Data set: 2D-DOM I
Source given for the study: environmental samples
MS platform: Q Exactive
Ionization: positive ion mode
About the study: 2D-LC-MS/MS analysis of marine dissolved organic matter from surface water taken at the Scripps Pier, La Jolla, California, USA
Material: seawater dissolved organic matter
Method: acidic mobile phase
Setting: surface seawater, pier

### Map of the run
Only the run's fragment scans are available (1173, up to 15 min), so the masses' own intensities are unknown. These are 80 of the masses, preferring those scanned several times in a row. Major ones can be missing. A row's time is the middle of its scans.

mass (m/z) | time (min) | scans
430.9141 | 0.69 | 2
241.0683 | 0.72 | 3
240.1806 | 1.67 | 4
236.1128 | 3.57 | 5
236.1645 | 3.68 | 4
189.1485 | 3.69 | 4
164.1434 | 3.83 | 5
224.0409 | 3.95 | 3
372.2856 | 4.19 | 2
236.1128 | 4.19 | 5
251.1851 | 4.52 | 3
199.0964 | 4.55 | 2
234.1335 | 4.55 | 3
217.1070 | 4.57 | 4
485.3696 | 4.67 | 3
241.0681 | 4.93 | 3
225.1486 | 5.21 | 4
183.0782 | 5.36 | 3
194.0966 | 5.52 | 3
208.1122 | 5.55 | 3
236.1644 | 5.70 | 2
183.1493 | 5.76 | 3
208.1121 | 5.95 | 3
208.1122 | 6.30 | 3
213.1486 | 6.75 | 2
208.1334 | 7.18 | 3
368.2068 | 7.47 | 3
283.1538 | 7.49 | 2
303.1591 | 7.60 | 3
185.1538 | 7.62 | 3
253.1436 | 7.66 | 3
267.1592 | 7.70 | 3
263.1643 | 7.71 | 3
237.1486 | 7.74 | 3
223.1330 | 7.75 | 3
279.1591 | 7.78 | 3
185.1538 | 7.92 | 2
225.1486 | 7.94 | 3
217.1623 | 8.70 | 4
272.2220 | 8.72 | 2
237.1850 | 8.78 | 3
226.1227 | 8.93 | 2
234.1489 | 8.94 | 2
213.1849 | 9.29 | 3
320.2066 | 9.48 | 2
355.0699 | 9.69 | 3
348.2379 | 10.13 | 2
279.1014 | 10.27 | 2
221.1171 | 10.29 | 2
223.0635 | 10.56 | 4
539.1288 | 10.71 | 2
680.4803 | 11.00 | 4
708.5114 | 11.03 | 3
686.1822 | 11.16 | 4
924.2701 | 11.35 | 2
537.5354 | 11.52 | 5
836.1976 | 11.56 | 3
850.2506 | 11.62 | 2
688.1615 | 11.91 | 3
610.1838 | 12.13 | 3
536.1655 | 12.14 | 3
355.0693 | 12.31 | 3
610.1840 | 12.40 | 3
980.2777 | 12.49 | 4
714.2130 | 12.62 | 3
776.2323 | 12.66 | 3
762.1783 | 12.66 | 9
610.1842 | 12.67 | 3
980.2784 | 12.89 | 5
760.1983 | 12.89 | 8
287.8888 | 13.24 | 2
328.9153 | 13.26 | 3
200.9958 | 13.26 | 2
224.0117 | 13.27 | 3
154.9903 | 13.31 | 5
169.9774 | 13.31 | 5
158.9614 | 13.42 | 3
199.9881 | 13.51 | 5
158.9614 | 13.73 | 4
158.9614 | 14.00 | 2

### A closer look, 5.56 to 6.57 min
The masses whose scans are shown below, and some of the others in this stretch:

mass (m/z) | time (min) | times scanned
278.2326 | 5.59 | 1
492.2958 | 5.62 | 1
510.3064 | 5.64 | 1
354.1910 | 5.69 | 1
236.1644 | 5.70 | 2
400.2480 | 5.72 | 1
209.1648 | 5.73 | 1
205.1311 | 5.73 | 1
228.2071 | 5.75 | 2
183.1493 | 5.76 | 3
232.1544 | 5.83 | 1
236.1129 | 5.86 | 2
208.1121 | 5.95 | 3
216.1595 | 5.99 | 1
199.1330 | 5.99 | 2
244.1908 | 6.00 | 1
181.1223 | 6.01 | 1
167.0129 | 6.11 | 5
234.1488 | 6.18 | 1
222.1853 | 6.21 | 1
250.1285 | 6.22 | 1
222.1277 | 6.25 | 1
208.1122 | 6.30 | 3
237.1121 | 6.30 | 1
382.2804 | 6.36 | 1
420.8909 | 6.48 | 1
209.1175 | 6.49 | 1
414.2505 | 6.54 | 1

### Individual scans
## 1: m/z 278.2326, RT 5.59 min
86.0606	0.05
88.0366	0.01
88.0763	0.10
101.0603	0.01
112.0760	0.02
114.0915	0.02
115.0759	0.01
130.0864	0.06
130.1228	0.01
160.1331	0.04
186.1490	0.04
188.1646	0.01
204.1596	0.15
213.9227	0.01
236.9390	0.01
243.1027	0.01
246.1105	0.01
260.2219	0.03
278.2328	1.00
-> C14H32NO4+; most likely C14H31NO4 as [M+H]+. No structure assigned.
Annotated peaks:
  m/z 278.2328 precursor
  m/z 260.2219 C14H30NO3+ (loss of H2O)
  m/z 204.1596 C10H22NO3+ (loss of C4H10O)
  m/z 188.1646 C10H22NO2+ (loss of C4H10O2)
  m/z 160.1331 C8H18NO2+
  m/z 130.1228 C7H16NO+
  m/z 130.0864 C6H12NO2+
  m/z 115.0759 C6H11O2+
  m/z 114.0915 C6H12NO+
  m/z 112.0760 C6H10NO+
  m/z 101.0603 C5H9O2+
  m/z 88.0763 C4H10NO+
  m/z 86.0606 C4H8NO+
Possible structures for C14H31NO4 [M+H]+ (probability):
  1-butoxy-3-[(3-butoxy-2-hydroxypropyl)amino]propan-2-ol, CCCCOCC(O)CNCC(O)COCCCC (0.44)
  other (0.56)

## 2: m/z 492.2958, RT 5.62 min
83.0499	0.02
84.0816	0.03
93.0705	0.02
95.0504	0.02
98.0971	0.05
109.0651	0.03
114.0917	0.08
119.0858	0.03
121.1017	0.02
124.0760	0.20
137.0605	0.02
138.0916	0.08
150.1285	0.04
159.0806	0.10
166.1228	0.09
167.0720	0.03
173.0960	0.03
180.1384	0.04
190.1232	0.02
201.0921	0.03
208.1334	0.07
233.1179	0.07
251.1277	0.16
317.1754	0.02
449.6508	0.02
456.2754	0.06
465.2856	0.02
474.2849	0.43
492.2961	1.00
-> Composition C27H42NO7+; not identified further.
Annotated peaks:
  m/z 492.2961 precursor
  m/z 474.2849 C27H40NO6+ (loss of H2O)
  m/z 465.2856 C26H41O7+ (loss of HCN)
  m/z 456.2754 C27H38NO5+ (loss of 2 H2O)
  m/z 317.1754 C19H25O4+
  m/z 251.1277 C14H19O4+
  m/z 233.1179 C14H17O3+
  m/z 208.1334 C12H18NO2+
  m/z 201.0921 C13H13O2+
  m/z 190.1232 C12H16NO+
  m/z 180.1384 C11H18NO+
  m/z 173.0960 C12H13O+
  m/z 166.1228 C10H16NO+
  m/z 159.0806 C11H11O+
  m/z 150.1285 C10H16N+
  m/z 138.0916 C8H12NO+
  m/z 137.0605 C8H9O2+
  m/z 124.0760 C7H10NO+
  m/z 121.1017 C9H13+
  m/z 119.0858 C9H11+
  m/z 114.0917 C6H12NO+
  m/z 109.0651 C7H9O+
  m/z 98.0971 C6H12N+
  m/z 95.0504 C6H7O+
  m/z 93.0705 C7H9+
  m/z 84.0816 C5H10N+
  m/z 83.0499 C5H7O+

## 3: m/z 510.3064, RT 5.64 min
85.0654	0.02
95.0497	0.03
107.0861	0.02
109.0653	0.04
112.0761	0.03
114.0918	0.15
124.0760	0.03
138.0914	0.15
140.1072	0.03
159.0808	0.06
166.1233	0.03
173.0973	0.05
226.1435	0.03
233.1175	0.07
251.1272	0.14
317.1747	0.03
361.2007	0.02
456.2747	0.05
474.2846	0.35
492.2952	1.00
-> Composition C27H44NO8+; not identified further.
Annotated peaks:
  m/z 492.2952 C27H42NO7+ (loss of H2O)
  m/z 474.2846 C27H40NO6+ (loss of 2 H2O)
  m/z 456.2747 C27H38NO5+ (loss of 3 H2O)
  m/z 233.1175 C14H17O3+
  m/z 173.0973 C12H13O+
  m/z 159.0808 C11H11O+
  m/z 138.0914 C8H12NO+
  m/z 114.0918 C6H12NO+
  m/z 109.0653 C7H9O+

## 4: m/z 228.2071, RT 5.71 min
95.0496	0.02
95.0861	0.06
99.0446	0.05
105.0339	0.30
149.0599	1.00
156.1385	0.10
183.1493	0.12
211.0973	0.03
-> Ion formula probably C12H26N3O+. This scan alone may not settle the call. Some main peaks are unassigned, so the spectrum may be mixed.

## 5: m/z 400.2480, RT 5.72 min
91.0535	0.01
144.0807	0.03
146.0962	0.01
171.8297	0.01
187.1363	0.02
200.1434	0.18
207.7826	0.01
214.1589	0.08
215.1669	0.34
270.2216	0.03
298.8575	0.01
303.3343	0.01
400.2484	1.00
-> Ion formula probably C24H34NO4+.
Annotated peaks:
  m/z 400.2484 precursor
  m/z 270.2216 C19H28N+
  m/z 215.1669 C15H21N+•
  m/z 214.1589 C15H20N+
  m/z 200.1434 C14H18N+
  m/z 144.0807 C10H10N+

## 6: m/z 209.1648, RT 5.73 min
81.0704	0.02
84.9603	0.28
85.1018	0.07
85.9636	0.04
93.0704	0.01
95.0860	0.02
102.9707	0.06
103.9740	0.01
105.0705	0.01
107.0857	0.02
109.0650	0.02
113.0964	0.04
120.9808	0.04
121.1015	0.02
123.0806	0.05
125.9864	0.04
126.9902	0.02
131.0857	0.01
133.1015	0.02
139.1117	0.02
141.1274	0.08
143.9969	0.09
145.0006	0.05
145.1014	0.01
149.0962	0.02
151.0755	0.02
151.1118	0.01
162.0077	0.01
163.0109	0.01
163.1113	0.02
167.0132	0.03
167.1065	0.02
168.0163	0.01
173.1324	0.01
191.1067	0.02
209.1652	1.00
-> Ion formula probably C12H21N2O+.

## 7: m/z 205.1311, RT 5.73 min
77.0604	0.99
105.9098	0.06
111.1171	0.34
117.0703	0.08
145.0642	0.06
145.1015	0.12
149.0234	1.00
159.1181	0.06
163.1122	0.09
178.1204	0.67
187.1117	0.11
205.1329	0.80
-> Composition C10H18N2NaO+; not identified further. This scan alone may not settle the call. Some main peaks are unassigned, so the spectrum may be mixed.

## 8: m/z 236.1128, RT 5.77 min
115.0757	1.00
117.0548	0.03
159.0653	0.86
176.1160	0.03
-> C9H18NO6+; most likely C9H14O6 as [M+NH4]+. No structure assigned.
Annotated peaks:
  m/z 159.0653 C7H11O4+ (loss of C2H7NO2)
  m/z 115.0757 C6H11O2+
Possible structures for C9H14O6 [M+NH4]+ (probability):
  triacetin, CC(=O)OCC(COC(C)=O)OC(C)=O (0.22)
  other (0.78)

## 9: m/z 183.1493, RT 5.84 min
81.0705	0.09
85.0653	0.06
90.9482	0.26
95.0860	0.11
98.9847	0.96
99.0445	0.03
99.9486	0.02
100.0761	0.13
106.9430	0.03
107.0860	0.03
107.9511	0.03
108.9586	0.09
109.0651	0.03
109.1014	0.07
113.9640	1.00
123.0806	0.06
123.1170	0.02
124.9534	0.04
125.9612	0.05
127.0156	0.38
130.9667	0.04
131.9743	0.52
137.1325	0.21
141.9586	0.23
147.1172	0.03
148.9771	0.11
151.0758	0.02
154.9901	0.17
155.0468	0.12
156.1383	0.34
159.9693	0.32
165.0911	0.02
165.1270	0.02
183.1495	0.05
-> Ion formula probably C10H19N2O+. This scan alone may not settle the call. Some main peaks are unassigned, so the spectrum may be mixed.

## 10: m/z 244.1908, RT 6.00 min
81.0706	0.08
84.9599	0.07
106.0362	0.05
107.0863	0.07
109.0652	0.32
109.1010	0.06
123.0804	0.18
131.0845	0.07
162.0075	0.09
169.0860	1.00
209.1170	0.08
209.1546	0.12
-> Ion formula probably C13H26NO3+. Some main peaks are unassigned, so the spectrum may be mixed.

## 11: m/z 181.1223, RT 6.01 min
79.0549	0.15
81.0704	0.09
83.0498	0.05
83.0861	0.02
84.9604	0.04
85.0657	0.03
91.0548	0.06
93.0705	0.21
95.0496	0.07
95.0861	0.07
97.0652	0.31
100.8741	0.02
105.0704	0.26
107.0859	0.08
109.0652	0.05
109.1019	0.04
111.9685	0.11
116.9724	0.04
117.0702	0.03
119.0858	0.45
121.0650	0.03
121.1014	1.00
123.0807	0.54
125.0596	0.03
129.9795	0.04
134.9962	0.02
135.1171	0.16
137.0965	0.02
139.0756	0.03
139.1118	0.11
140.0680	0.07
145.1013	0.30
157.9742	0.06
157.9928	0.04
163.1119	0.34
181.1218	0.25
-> Composition C11H17O2+; not identified further. May be an in-source fragment.
Annotated peaks:
  m/z 181.1218 precursor
  m/z 163.1119 C11H15O+ (loss of H2O)
  m/z 145.1013 C11H13+ (loss of 2 H2O)
  m/z 139.1118 C9H15O+ (loss of C2H2O)
  m/z 135.1171 C10H15+ (loss of CH2O2)
  m/z 123.0807 C8H11O+ (loss of C3H6O)
  m/z 121.1014 C9H13+ (loss of C2H4O2)
  m/z 119.0858 C9H11+ (loss of C2H6O2)
  m/z 109.1019 C8H13+ (loss of C3H4O2)
  m/z 109.0652 C7H9O+ (loss of C4H8O)
  m/z 107.0859 C8H11+ (loss of C3H6O2)
  m/z 105.0704 C8H9+ (loss of C3H8O2)
  m/z 97.0652 C6H9O+ (loss of C5H8O)
  m/z 95.0861 C7H11+ (loss of C4H6O2)
  m/z 95.0496 C6H7O+ (loss of C5H10O)
  m/z 93.0705 C7H9+ (loss of C4H8O2)
  m/z 91.0548 C7H7+ (loss of C4H10O2)
  m/z 83.0498 C5H7O+ (loss of C6H10O)
  m/z 81.0704 C6H9+
  m/z 79.0549 C6H7+

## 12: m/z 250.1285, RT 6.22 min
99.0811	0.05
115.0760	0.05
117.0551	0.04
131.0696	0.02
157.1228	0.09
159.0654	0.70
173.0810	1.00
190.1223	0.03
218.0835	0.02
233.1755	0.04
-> C10H20NO6+; most likely C10H16O6 as [M+NH4]+. No structure assigned.
Annotated peaks:
  m/z 173.0810 C8H13O4+ (loss of C2H7NO2)
  m/z 159.0654 C7H11O4+ (loss of C3H9NO2)
  m/z 157.1228 C9H17O2+ (loss of CH3NO4)
  m/z 115.0760 C6H11O2+
  m/z 99.0811 C6H11O+
Possible structures for C10H16O6 [M+NH4]+ (probability):
  1,3-diacetyloxypropan-2-yl propanoate, CCC(=O)OC(COC(C)=O)COC(C)=O (0.08)
  Glycerol 1-propanoate diacetate, CCC(=O)OCC(COC(C)=O)OC(C)=O (0.07)
  other (0.85)

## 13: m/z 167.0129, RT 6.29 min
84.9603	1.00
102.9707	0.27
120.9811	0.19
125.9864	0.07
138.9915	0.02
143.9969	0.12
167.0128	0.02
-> Reads as inorganic or metal-containing ion.

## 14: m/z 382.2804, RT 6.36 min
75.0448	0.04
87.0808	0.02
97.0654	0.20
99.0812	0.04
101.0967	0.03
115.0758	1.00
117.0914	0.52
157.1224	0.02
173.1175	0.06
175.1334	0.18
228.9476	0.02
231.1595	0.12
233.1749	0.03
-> C18H40NO7+; most likely C18H36O7 as [M+NH4]+. No structure assigned. Likely class: Organooxygen compounds.
Annotated peaks:
  m/z 175.1334 C9H19O3+
  m/z 173.1175 C9H17O3+
  m/z 117.0914 C6H13O2+
  m/z 115.0758 C6H11O2+
  m/z 99.0812 C6H11O+
  m/z 97.0654 C6H9O+
Possible structures for C18H36O7 [M+NH4]+ (probability):
  CC(O)COC(C)COC(C)COC(C)COC(C)COCC1CO1 (in silico) (0.07)
  CC(O)COC(C)COCC(C)OCC(C)OCC1COC(C)(C)O1 (0.04)
  CC(=O)COCC(C)OCC(C)OCC(C)OCC(C)OCC(C)O (in silico) (0.03)
  other (0.86)

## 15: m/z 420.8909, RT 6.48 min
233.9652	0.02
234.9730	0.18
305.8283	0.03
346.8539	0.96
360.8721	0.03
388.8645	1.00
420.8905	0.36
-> Reads as inorganic or metal-containing ion.

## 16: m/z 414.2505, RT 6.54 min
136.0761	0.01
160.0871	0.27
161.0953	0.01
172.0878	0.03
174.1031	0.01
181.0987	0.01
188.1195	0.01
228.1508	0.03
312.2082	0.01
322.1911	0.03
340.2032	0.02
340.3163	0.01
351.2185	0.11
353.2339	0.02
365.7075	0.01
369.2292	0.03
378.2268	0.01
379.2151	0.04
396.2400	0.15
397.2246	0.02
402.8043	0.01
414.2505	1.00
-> Ion formula probably C22H32N5O3+.
Annotated peaks:
  m/z 414.2505 precursor
  m/z 397.2246 C22H29N4O3+ (loss of NH3)
  m/z 396.2400 C22H30N5O2+ (loss of H2O)
  m/z 369.2292 C21H29N4O2+ (loss of CH3NO)
  m/z 353.2339 C21H29N4O+ (loss of CH3NO2)
  m/z 351.2185 C21H27N4O+ (loss of CH5NO2)
  m/z 340.2032 C20H26N3O2+ (loss of C2H6N2O)
  m/z 322.1911 C20H24N3O+ (loss of C2H8N2O2)
  m/z 312.2082 C19H26N3O+
  m/z 228.1508 C14H18N3+
  m/z 188.1195 C11H14N3+
  m/z 174.1031 C10H12N3+
  m/z 172.0878 C10H10N3+
  m/z 160.0871 C9H10N3+

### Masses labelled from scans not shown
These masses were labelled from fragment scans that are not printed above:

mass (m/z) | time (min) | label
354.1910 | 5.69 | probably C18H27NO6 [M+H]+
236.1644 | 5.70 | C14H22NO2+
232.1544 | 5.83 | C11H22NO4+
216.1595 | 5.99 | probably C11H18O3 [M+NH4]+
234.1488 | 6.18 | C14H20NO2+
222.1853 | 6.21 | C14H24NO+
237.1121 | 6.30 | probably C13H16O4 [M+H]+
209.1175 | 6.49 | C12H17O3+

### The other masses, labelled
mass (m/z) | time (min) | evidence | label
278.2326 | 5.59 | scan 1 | probably C14H31NO4 [M+H]+
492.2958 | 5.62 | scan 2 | C27H42NO7+
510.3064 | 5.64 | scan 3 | C27H44NO8+
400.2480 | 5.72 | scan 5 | tentatively C24H34NO4+
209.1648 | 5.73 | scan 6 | tentatively C12H21N2O+
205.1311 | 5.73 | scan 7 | probably C10H18N2NaO+ (the spectrum may be mixed)
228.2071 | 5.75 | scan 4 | tentatively C12H26N3O+ (the spectrum may be mixed)
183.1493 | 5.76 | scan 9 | tentatively C10H19N2O+ (the spectrum may be mixed)
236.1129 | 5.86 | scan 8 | probably C9H14O6 [M+NH4]+
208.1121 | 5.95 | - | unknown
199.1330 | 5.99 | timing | probably [M+H]+ of the molecule that gives 216.1595 (C11H18O3)
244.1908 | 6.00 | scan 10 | tentatively C13H26NO3+ (the spectrum may be mixed)
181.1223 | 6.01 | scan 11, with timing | probably [M+H-H2O]+ of the molecule that gives 216.1595 (C11H18O3)
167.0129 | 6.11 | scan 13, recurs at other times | probably an inorganic or metal-containing ion (perhaps background, or a peak's tail)
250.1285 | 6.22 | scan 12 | probably C10H16O6 [M+NH4]+
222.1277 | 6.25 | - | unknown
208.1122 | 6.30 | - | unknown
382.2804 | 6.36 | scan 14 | probably C18H36O7 [M+NH4]+
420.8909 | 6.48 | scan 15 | probably an inorganic or metal-containing ion
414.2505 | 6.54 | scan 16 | tentatively C22H32N5O3+

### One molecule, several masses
- At 5.99 min, 3 masses probably come from one molecule, C11H18O3: 216.1595 [M+NH4]+, 199.1330 [M+H]+ and 181.1223 [M+H-H2O]+.